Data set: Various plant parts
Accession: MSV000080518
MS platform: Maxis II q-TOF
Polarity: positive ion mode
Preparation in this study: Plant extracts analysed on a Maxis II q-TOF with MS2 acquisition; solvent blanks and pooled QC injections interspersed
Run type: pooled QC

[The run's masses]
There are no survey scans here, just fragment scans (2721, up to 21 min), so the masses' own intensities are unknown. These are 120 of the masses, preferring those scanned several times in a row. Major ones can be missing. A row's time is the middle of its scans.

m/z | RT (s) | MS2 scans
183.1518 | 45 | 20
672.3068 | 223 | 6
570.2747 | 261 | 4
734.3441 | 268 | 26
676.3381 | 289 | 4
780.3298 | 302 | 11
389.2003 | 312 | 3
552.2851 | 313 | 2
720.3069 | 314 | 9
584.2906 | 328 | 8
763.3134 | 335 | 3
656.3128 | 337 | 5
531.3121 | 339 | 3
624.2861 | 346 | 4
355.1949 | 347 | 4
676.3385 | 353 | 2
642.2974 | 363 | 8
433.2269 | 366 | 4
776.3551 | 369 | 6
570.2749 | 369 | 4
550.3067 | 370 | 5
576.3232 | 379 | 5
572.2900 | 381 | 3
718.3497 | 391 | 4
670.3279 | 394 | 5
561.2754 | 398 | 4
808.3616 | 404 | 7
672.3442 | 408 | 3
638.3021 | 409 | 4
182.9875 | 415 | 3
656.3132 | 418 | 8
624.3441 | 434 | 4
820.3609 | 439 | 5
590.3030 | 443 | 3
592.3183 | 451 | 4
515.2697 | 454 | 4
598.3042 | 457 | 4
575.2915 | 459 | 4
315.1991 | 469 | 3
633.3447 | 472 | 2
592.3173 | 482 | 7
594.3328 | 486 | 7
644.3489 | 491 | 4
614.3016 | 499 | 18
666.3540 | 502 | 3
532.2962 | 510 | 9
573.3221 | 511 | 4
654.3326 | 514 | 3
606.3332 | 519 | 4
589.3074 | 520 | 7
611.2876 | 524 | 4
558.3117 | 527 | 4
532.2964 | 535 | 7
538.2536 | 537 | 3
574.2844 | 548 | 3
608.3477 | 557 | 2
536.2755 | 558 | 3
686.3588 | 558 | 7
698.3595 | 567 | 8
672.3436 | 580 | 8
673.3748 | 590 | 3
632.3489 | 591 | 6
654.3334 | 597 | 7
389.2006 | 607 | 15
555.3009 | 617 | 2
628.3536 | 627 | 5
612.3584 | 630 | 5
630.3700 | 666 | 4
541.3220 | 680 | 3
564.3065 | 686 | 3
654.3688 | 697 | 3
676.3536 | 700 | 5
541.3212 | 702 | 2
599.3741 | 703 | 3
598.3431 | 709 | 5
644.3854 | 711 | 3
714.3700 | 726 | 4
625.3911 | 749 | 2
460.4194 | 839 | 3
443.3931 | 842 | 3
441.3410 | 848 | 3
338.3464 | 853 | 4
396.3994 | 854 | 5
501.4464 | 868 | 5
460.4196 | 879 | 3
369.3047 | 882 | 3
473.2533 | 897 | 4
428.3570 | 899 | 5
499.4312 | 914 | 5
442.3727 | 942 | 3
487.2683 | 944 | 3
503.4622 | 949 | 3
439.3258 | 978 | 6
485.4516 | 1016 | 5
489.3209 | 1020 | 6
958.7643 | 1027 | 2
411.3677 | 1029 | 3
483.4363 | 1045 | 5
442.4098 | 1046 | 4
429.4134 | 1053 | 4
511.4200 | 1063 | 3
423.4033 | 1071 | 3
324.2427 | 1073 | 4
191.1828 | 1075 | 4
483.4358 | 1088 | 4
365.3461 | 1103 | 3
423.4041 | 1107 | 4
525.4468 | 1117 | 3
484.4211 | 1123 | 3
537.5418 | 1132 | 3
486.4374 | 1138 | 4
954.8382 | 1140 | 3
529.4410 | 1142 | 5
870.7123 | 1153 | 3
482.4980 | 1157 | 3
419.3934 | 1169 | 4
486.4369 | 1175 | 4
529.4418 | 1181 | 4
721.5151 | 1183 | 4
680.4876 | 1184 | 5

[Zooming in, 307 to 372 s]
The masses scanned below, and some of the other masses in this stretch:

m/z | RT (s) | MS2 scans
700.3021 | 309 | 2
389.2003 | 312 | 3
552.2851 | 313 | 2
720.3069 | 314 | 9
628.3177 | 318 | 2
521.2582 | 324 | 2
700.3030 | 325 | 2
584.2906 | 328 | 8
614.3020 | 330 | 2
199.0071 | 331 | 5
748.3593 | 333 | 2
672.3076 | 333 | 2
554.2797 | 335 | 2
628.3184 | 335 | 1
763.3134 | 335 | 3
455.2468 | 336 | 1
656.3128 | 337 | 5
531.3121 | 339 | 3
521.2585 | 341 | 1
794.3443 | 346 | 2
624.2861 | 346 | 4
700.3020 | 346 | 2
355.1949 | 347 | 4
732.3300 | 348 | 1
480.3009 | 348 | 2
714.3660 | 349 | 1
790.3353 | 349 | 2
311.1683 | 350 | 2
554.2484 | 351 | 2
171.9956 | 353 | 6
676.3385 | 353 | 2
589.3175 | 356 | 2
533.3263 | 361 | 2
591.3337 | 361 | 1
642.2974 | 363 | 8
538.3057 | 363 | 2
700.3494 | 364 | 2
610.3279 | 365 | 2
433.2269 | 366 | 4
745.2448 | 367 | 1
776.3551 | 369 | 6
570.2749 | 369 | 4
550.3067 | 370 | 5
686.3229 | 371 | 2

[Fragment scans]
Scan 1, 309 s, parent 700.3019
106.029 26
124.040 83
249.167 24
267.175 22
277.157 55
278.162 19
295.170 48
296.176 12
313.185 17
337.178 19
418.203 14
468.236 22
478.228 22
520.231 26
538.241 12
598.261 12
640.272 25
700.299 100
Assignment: Ion formula probably C36H46NO13+.
Peak formulas, by exact mass:
m/z 700.299 C36H46NO13+ (precursor)
m/z 640.272 C34H42NO11+ (loss of C2H4O2)
m/z 598.261 C32H40NO10+
m/z 538.241 C30H36NO8+
m/z 520.231 C30H34NO7+
m/z 478.228 C21H36NO11+
m/z 468.236 C27H34NO6+
m/z 337.178 C22H25O3+
m/z 313.185 C13H29O8+
m/z 295.170 C20H23O2+
m/z 277.157 C20H21O+
m/z 267.175 C19H23O+
m/z 249.167 C12H25O5+
m/z 124.040 C6H6NO2+
m/z 106.029 C6H4NO+

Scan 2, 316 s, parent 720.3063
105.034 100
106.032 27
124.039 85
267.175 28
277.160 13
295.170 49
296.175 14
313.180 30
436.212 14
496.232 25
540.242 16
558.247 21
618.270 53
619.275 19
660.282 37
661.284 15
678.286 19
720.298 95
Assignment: Likely formula C39H45NO12 ([M+H]+, ion C39H46NO12+).
Peak formulas, by exact mass:
m/z 720.298 C39H46NO12+ (precursor)
m/z 678.286 C37H44NO11+ (loss of C2H2O)
m/z 660.282 C37H42NO10+ (loss of C2H4O2)
m/z 618.270 C35H40NO9+
m/z 558.247 C33H36NO7+
m/z 496.232 C28H34NO7+
m/z 313.180 C20H25O3+
m/z 295.170 C20H23O2+
m/z 277.160 C20H21O+
m/z 267.175 C19H23O+
m/z 124.039 C6H6NO2+
m/z 105.034 C7H5O+

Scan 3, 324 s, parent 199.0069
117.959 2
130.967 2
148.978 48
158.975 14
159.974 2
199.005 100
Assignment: Likely inorganic or metal-containing ion.

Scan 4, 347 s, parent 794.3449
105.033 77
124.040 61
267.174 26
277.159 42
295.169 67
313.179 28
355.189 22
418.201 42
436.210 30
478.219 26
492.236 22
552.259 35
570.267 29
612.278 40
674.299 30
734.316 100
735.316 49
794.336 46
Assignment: Ion formula probably C42H52NO14+.
Peak formulas, by exact mass:
m/z 794.336 C42H52NO14+ (precursor)
m/z 734.316 C40H48NO12+ (loss of C2H4O2)
m/z 674.299 C38H44NO10+
m/z 570.267 C31H40NO9+
m/z 492.236 C29H34NO6+
m/z 478.219 C28H32NO6+
m/z 418.201 C26H28NO4+
m/z 355.189 C22H27O4+
m/z 313.179 C20H25O3+
m/z 295.169 C20H23O2+
m/z 277.159 C20H21O+
m/z 267.174 C19H23O+
m/z 124.040 C6H6NO2+
m/z 105.033 C7H5O+

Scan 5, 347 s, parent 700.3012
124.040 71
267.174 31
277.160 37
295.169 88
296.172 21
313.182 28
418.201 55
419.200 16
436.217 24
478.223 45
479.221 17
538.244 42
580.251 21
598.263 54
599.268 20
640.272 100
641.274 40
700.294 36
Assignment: Likely Jatrophane 1, C=C1C(OC(C)=O)CC(OC(=O)c2cccnc2)C(C)(C)C=CC(C)C(=O)C2(OC(C)=O)CC(C)(OC(C)=O)C(OC(C)=O)C2C1OC(C)=O or a close isomer (C36H45NO13, [M+H]+).
Structure candidates for C36H45NO13 [M+H]+, most likely first:
Jatrophane 1, C=C1C(OC(C)=O)CC(OC(=O)c2cccnc2)C(C)(C)C=CC(C)C(=O)C2(OC(C)=O)CC(C)(OC(C)=O)C(OC(C)=O)C2C1OC(C)=O 0.10
something else 0.90
Peak formulas, by exact mass:
m/z 700.294 C36H46NO13+ (precursor)
m/z 640.272 C34H42NO11+ (loss of C2H4O2)
m/z 598.263 C32H40NO10+
m/z 580.251 C32H38NO9+
m/z 538.244 C30H36NO8+
m/z 479.221 C25H35O9+
m/z 436.217 C19H34NO10+
m/z 418.201 C26H28NO4+
m/z 295.169 C20H23O2+
m/z 277.160 C20H21O+
m/z 267.174 C19H23O+
m/z 124.040 C6H6NO2+

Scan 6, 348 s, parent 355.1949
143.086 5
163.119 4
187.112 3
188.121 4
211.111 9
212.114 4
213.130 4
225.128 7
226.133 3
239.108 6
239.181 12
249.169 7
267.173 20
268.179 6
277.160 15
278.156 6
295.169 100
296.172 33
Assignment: Ion formula probably C22H27O4+.
Peak formulas, by exact mass:
m/z 295.169 C20H23O2+ (loss of C2H4O2)
m/z 277.160 C20H21O+ (loss of C2H6O3)
m/z 267.173 C19H23O+ (loss of C3H4O3)
m/z 239.181 C18H23+
m/z 239.108 C16H15O2+
m/z 225.128 C16H17O+
m/z 211.111 C15H15O+
m/z 143.086 C11H11+

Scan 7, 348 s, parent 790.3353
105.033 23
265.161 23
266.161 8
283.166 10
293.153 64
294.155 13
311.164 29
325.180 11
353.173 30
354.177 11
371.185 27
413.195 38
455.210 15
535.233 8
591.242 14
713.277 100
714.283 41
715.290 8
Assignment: [M+NH4]+ of C39H48O16; a weak lead is CC(=O)OCC(=O)OC1C2C(OC(=O)c3ccccc3)C(C)CC2(O)C(OC(C)=O)C2(C)C3C(CC1(OC(C)=O)C2OC(C)=O)C(=O)C(C)(C)C3OC(C)=O or something close to it.
Structure candidates for C39H48O16 [M+NH4]+, most likely first:
CC(=O)OCC(=O)OC1C2C(OC(=O)c3ccccc3)C(C)CC2(O)C(OC(C)=O)C2(C)C3C(CC1(OC(C)=O)C2OC(C)=O)C(=O)C(C)(C)C3OC(C)=O 0.23
something else 0.77
Peak formulas, by exact mass:
m/z 713.277 C37H45O14+ (loss of C2H7NO2)
m/z 591.242 C30H39O12+
m/z 413.195 C24H29O6+
m/z 371.185 C22H27O5+
m/z 353.173 C22H25O4+
m/z 325.180 C21H25O3+
m/z 311.164 C20H23O3+
m/z 293.153 C20H21O2+
m/z 283.166 C19H23O2+
m/z 265.161 C19H21O+
m/z 105.033 C7H5O+

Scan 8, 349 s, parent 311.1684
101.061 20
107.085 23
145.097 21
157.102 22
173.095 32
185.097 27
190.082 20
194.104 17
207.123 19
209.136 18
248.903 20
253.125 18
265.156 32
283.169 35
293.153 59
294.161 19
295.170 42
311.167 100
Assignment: Ion formula probably C13H27O8+. May be an in-source fragment. Much of the strong signal is not assigned to this ion.

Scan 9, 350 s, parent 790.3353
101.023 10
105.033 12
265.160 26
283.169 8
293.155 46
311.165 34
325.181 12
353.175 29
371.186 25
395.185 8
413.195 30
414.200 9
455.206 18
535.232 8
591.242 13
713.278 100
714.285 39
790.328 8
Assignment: [M+NH4]+ of C39H48O16; a weak lead is CC(=O)OCC(=O)OC1C2C(OC(=O)c3ccccc3)C(C)CC2(O)C(OC(C)=O)C2(C)C3C(CC1(OC(C)=O)C2OC(C)=O)C(=O)C(C)(C)C3OC(C)=O or something close to it.
Structure candidates for C39H48O16 [M+NH4]+, most likely first:
CC(=O)OCC(=O)OC1C2C(OC(=O)c3ccccc3)C(C)CC2(O)C(OC(C)=O)C2(C)C3C(CC1(OC(C)=O)C2OC(C)=O)C(=O)C(C)(C)C3OC(C)=O 0.23
something else 0.77
Peak formulas, by exact mass:
m/z 790.328 C39H52NO16+ (precursor)
m/z 713.278 C37H45O14+ (loss of C2H7NO2)
m/z 591.242 C30H39O12+
m/z 413.195 C24H29O6+
m/z 395.185 C24H27O5+
m/z 353.175 C22H25O4+
m/z 311.165 C20H23O3+
m/z 293.155 C20H21O2+
m/z 283.169 C19H23O2+
m/z 265.160 C19H21O+
m/z 105.033 C7H5O+
m/z 101.023 C4H5O3+

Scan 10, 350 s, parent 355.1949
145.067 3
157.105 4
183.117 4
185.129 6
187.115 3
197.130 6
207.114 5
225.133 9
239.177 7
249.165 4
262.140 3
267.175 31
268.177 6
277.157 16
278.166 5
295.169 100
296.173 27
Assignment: Likely formula C22H26O4 ([M+H]+, ion C22H27O4+).
Peak formulas, by exact mass:
m/z 295.169 C20H23O2+ (loss of C2H4O2)
m/z 277.157 C20H21O+ (loss of C2H6O3)
m/z 267.175 C19H23O+ (loss of C3H4O3)
m/z 249.165 C19H21+
m/z 239.177 C18H23+
m/z 207.114 C16H15+
m/z 183.117 C14H15+

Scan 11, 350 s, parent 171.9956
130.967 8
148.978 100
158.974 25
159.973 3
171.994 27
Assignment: Likely inorganic or metal-containing ion.

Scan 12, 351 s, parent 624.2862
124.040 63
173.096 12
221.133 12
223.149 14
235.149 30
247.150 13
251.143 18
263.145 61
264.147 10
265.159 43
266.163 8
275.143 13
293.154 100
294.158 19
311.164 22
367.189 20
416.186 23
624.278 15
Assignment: Likely formula C34H41NO10 ([M+H]+, ion C34H42NO10+). A better scan would help confirm this.
Structure candidates for C34H41NO10 [M+H]+, most likely first:
C=C(C)C1C=CC(OC(=O)c2cccnc2)C23COC(C)(C(=O)C4(OC(C)=O)CC(C)C(OC(=O)CC)C4C2OC(=O)CC)C13 0.07
C=C(C)C1C=CC(OC(=O)c2ccccn2)C23COC(C)(C(=O)C4(OC(C)=O)CC(C)C(OC(=O)CC)C4C2OC(=O)CC)C13 0.04
something else 0.89
Peak formulas, by exact mass:
m/z 624.278 C34H42NO10+ (precursor)
m/z 367.189 C23H27O4+
m/z 311.164 C20H23O3+
m/z 293.154 C20H21O2+
m/z 275.143 C20H19O+
m/z 265.159 C19H21O+
m/z 263.145 C19H19O+
m/z 251.143 C18H19O+
m/z 247.150 C19H19+
m/z 235.149 C18H19+
m/z 223.149 C17H19+
m/z 221.133 C17H17+
m/z 173.096 C12H13O+
m/z 124.040 C6H6NO2+

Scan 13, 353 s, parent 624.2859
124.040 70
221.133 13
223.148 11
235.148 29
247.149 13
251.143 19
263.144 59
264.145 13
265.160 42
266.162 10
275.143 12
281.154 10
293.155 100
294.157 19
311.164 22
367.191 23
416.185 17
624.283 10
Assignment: Likely formula C34H41NO10 ([M+H]+, ion C34H42NO10+). A better scan would help confirm this.
Structure candidates for C34H41NO10 [M+H]+, most likely first:
C=C(C)C1C=CC(OC(=O)c2cccnc2)C23COC(C)(C(=O)C4(OC(C)=O)CC(C)C(OC(=O)CC)C4C2OC(=O)CC)C13 0.07
C=C(C)C1C=CC(OC(=O)c2ccccn2)C23COC(C)(C(=O)C4(OC(C)=O)CC(C)C(OC(=O)CC)C4C2OC(=O)CC)C13 0.04
something else 0.89
Peak formulas, by exact mass:
m/z 624.283 C34H42NO10+ (precursor)
m/z 416.185 C26H26NO4+
m/z 311.164 C20H23O3+
m/z 293.155 C20H21O2+
m/z 281.154 C19H21O2+
m/z 275.143 C20H19O+
m/z 265.160 C19H21O+
m/z 263.144 C19H19O+
m/z 251.143 C18H19O+
m/z 247.149 C19H19+
m/z 235.148 C18H19+
m/z 223.148 C17H19+
m/z 221.133 C17H17+
m/z 124.040 C6H6NO2+

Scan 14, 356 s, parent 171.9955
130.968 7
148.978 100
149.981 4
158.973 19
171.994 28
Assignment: Likely inorganic or metal-containing ion.

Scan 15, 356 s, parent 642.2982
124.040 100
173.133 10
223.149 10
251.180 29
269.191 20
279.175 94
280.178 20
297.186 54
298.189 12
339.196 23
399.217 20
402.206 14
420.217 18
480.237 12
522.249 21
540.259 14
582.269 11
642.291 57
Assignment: Likely formula C34H43NO11 ([M+H]+, ion C34H44NO11+). A better scan would help confirm this.
Structure candidates for C34H43NO11 [M+H]+, most likely first:
C=C1C(OC(C)=O)CC(OC(=O)c2cccnc2)C(C)(C)C=CC(C)C(=O)C2(OC(C)=O)CC(C)C(OC(C)=O)C2C1OC(C)=O 0.19
C=C1CC(OC(C)=O)C(OC(=O)c2cccnc2)C(C)(C)C=CC(C)C(=O)C2(OC(C)=O)CC(C)C(OC(C)=O)C2C1OC(C)=O 0.05
something else 0.76
Peak formulas, by exact mass:
m/z 642.291 C34H44NO11+ (precursor)
m/z 582.269 C32H40NO9+ (loss of C2H4O2)
m/z 540.259 C30H38NO8+
m/z 522.249 C30H36NO7+
m/z 480.237 C28H34NO6+
m/z 402.206 C26H28NO3+
m/z 339.196 C22H27O3+
m/z 297.186 C20H25O2+
m/z 279.175 C20H23O+
m/z 269.191 C19H25O+
m/z 251.180 C19H23+
m/z 223.149 C17H19+
m/z 173.133 C13H17+
m/z 124.040 C6H6NO2+

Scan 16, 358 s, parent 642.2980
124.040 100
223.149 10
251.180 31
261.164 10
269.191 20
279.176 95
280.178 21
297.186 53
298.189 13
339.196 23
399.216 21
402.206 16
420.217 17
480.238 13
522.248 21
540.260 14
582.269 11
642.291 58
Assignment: Likely formula C34H43NO11 ([M+H]+, ion C34H44NO11+). A better scan would help confirm this.
Structure candidates for C34H43NO11 [M+H]+, most likely first:
C=C1C(OC(C)=O)CC(OC(=O)c2cccnc2)C(C)(C)C=CC(C)C(=O)C2(OC(C)=O)CC(C)C(OC(C)=O)C2C1OC(C)=O 0.17
C=C1CC(OC(C)=O)C(OC(=O)c2cccnc2)C(C)(C)C=CC(C)C(=O)C2(OC(C)=O)CC(C)C(OC(C)=O)C2C1OC(C)=O 0.05
something else 0.78
Peak formulas, by exact mass:
m/z 642.291 C34H44NO11+ (precursor)
m/z 582.269 C32H40NO9+ (loss of C2H4O2)
m/z 540.260 C30H38NO8+
m/z 522.248 C30H36NO7+
m/z 480.238 C28H34NO6+
m/z 402.206 C26H28NO3+
m/z 399.216 C24H31O5+
m/z 339.196 C22H27O3+
m/z 297.186 C20H25O2+
m/z 279.176 C20H23O+
m/z 269.191 C19H25O+
m/z 261.164 C20H21+
m/z 251.180 C19H23+
m/z 223.149 C17H19+
m/z 124.040 C6H6NO2+

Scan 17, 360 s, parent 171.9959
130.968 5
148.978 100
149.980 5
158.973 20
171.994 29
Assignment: Likely inorganic or metal-containing ion.

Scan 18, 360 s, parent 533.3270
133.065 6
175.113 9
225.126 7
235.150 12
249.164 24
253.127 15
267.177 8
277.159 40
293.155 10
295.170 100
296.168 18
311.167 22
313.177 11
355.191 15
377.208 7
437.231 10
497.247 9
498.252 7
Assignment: Tentative formulas, best first: C26H49N2O7S+, score 0.13.

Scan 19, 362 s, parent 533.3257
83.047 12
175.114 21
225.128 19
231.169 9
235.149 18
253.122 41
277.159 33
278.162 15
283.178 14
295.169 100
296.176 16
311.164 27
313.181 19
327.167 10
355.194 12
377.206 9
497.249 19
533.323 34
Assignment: Ion formula probably C29H45N2O7+. This ion alone may not settle the call.
Peak formulas, by exact mass:
m/z 533.323 C29H45N2O7+ (precursor)
m/z 377.206 C20H29N2O5+
m/z 355.194 C22H27O4+
m/z 313.181 C20H25O3+
m/z 311.164 C20H23O3+
m/z 295.169 C20H23O2+
m/z 277.159 C20H21O+
m/z 253.122 C17H17O2+
m/z 235.149 C18H19+
m/z 231.169 C11H23N2O3+
m/z 225.128 C16H17O+
m/z 83.047 C5H7O+

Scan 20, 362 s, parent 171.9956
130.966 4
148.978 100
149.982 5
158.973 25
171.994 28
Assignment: Likely inorganic or metal-containing ion.

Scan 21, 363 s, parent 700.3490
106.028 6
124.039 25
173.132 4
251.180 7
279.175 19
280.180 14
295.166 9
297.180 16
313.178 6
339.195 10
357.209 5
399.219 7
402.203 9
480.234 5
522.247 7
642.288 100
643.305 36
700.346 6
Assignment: Tentative formulas, best first: C41H50NO9+, score 0.11.

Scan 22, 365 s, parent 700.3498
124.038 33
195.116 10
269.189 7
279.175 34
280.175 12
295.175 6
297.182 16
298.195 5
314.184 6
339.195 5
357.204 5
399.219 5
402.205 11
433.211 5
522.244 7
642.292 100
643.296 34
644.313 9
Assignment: Tentative formulas, best first: C34H54NO14+, score 0.08.

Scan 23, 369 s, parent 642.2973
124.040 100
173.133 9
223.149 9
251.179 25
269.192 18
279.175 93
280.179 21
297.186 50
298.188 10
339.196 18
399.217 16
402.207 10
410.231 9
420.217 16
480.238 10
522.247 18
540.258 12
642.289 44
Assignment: Ion formula probably C34H44NO11+. A better scan would help confirm this.
Structure candidates for C34H43NO11 [M+H]+, most likely first:
C=C1C(OC(C)=O)CC(OC(=O)c2cccnc2)C(C)(C)C=CC(C)C(=O)C2(OC(C)=O)CC(C)C(OC(C)=O)C2C1OC(C)=O 0.15
C=C1CC(OC(C)=O)C(OC(=O)c2cccnc2)C(C)(C)C=CC(C)C(=O)C2(OC(C)=O)CC(C)C(OC(C)=O)C2C1OC(C)=O 0.04
something else 0.81
Peak formulas, by exact mass:
m/z 642.289 C34H44NO11+ (precursor)
m/z 540.258 C30H38NO8+
m/z 522.247 C30H36NO7+
m/z 480.238 C28H34NO6+
m/z 420.217 C26H30NO4+
m/z 410.231 C25H32NO4+
m/z 339.196 C22H27O3+
m/z 297.186 C20H25O2+
m/z 279.175 C20H23O+
m/z 269.192 C19H25O+
m/z 251.179 C19H23+
m/z 223.149 C17H19+
m/z 173.133 C13H17+
m/z 124.040 C6H6NO2+

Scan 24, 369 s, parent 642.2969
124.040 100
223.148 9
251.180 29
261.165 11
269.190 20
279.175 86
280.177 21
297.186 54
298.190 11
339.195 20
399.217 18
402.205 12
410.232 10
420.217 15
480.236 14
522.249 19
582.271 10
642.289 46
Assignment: Ion formula probably C34H44NO11+. A better scan would help confirm this.
Structure candidates for C34H43NO11 [M+H]+, most likely first:
C=C1C(OC(C)=O)CC(OC(=O)c2cccnc2)C(C)(C)C=CC(C)C(=O)C2(OC(C)=O)CC(C)C(OC(C)=O)C2C1OC(C)=O 0.17
C=C1CC(OC(C)=O)C(OC(=O)c2cccnc2)C(C)(C)C=CC(C)C(=O)C2(OC(C)=O)CC(C)C(OC(C)=O)C2C1OC(C)=O 0.05
something else 0.78
Peak formulas, by exact mass:
m/z 642.289 C34H44NO11+ (precursor)
m/z 582.271 C32H40NO9+ (loss of C2H4O2)
m/z 522.249 C30H36NO7+
m/z 480.236 C28H34NO6+
m/z 420.217 C26H30NO4+
m/z 410.232 C25H32NO4+
m/z 402.205 C26H28NO3+
m/z 399.217 C24H31O5+
m/z 339.195 C22H27O3+
m/z 297.186 C20H25O2+
m/z 279.175 C20H23O+
m/z 269.190 C19H25O+
m/z 261.165 C20H21+
m/z 251.180 C19H23+
m/z 223.148 C17H19+
m/z 124.040 C6H6NO2+

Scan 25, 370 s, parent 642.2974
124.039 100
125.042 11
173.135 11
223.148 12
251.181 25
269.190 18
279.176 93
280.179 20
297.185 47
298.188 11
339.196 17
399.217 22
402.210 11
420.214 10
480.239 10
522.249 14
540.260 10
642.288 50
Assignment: Ion formula probably C34H44NO11+. A better scan would help confirm this.
Structure candidates for C34H43NO11 [M+H]+, most likely first:
C=C1C(OC(C)=O)CC(OC(=O)c2cccnc2)C(C)(C)C=CC(C)C(=O)C2(OC(C)=O)CC(C)C(OC(C)=O)C2C1OC(C)=O 0.15
C=C1CC(OC(C)=O)C(OC(=O)c2cccnc2)C(C)(C)C=CC(C)C(=O)C2(OC(C)=O)CC(C)C(OC(C)=O)C2C1OC(C)=O 0.04
something else 0.81
Peak formulas, by exact mass:
m/z 642.288 C34H44NO11+ (precursor)
m/z 540.260 C30H38NO8+
m/z 522.249 C30H36NO7+
m/z 480.239 C28H34NO6+
m/z 420.214 C26H30NO4+
m/z 339.196 C22H27O3+
m/z 297.185 C20H25O2+
m/z 279.176 C20H23O+
m/z 269.190 C19H25O+
m/z 251.181 C19H23+
m/z 223.148 C17H19+
m/z 124.039 C6H6NO2+

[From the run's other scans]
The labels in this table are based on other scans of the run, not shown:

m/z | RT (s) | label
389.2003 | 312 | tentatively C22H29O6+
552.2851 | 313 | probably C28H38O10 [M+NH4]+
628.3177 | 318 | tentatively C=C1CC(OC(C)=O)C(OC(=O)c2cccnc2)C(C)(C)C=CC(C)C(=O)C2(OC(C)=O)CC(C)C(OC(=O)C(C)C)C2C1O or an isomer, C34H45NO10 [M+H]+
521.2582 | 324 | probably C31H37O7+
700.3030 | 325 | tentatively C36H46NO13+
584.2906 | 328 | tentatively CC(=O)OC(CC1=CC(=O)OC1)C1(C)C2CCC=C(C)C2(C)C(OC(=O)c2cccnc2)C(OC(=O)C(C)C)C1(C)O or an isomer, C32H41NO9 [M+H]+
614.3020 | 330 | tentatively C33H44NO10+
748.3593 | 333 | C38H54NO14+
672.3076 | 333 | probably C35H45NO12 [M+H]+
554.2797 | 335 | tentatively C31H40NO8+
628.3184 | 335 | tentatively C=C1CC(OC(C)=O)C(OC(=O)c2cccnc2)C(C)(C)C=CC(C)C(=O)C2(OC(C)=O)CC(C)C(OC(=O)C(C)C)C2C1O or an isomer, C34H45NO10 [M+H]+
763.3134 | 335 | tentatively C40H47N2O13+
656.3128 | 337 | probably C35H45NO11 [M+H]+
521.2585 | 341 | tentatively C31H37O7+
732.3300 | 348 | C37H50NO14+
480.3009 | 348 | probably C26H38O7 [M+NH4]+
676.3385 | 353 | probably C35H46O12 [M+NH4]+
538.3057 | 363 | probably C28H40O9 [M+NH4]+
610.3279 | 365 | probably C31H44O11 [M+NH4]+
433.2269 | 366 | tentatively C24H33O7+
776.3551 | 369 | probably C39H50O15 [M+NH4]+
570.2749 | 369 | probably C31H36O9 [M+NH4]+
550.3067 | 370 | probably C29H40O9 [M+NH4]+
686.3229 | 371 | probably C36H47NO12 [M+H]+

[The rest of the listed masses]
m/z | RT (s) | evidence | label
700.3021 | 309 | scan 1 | tentatively C36H46NO13+
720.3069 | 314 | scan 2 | probably C39H45NO12 [M+H]+
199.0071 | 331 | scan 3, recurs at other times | probably an inorganic or metal-containing ion (perhaps background, or a peak's tail)
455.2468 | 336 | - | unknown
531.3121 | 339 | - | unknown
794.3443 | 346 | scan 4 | tentatively C42H52NO14+
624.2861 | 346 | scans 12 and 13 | probably C34H41NO10 [M+H]+
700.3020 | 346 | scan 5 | likely Jatrophane 1 or an isomer, C36H45NO13 [M+H]+
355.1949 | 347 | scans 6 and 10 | probably C22H26O4 [M+H]+
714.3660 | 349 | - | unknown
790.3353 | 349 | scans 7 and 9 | tentatively CC(=O)OCC(=O)OC1C2C(OC(=O)c3ccccc3)C(C)CC2(O)C(OC(C)=O)C2(C)C3C(CC1(OC(C)=O)C2OC(C)=O)C(=O)C(C)(C)C3OC(C)=O or an isomer, C39H48O16 [M+NH4]+
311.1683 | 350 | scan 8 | tentatively C13H27O8+ (the spectrum may be mixed)
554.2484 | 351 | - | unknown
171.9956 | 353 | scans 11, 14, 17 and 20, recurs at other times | probably an inorganic or metal-containing ion (perhaps background, or a peak's tail)
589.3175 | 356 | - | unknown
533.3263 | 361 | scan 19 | tentatively C29H45N2O7+
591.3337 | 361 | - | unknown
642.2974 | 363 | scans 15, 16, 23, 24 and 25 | probably C34H43NO11 [M+H]+
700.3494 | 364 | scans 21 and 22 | unknown
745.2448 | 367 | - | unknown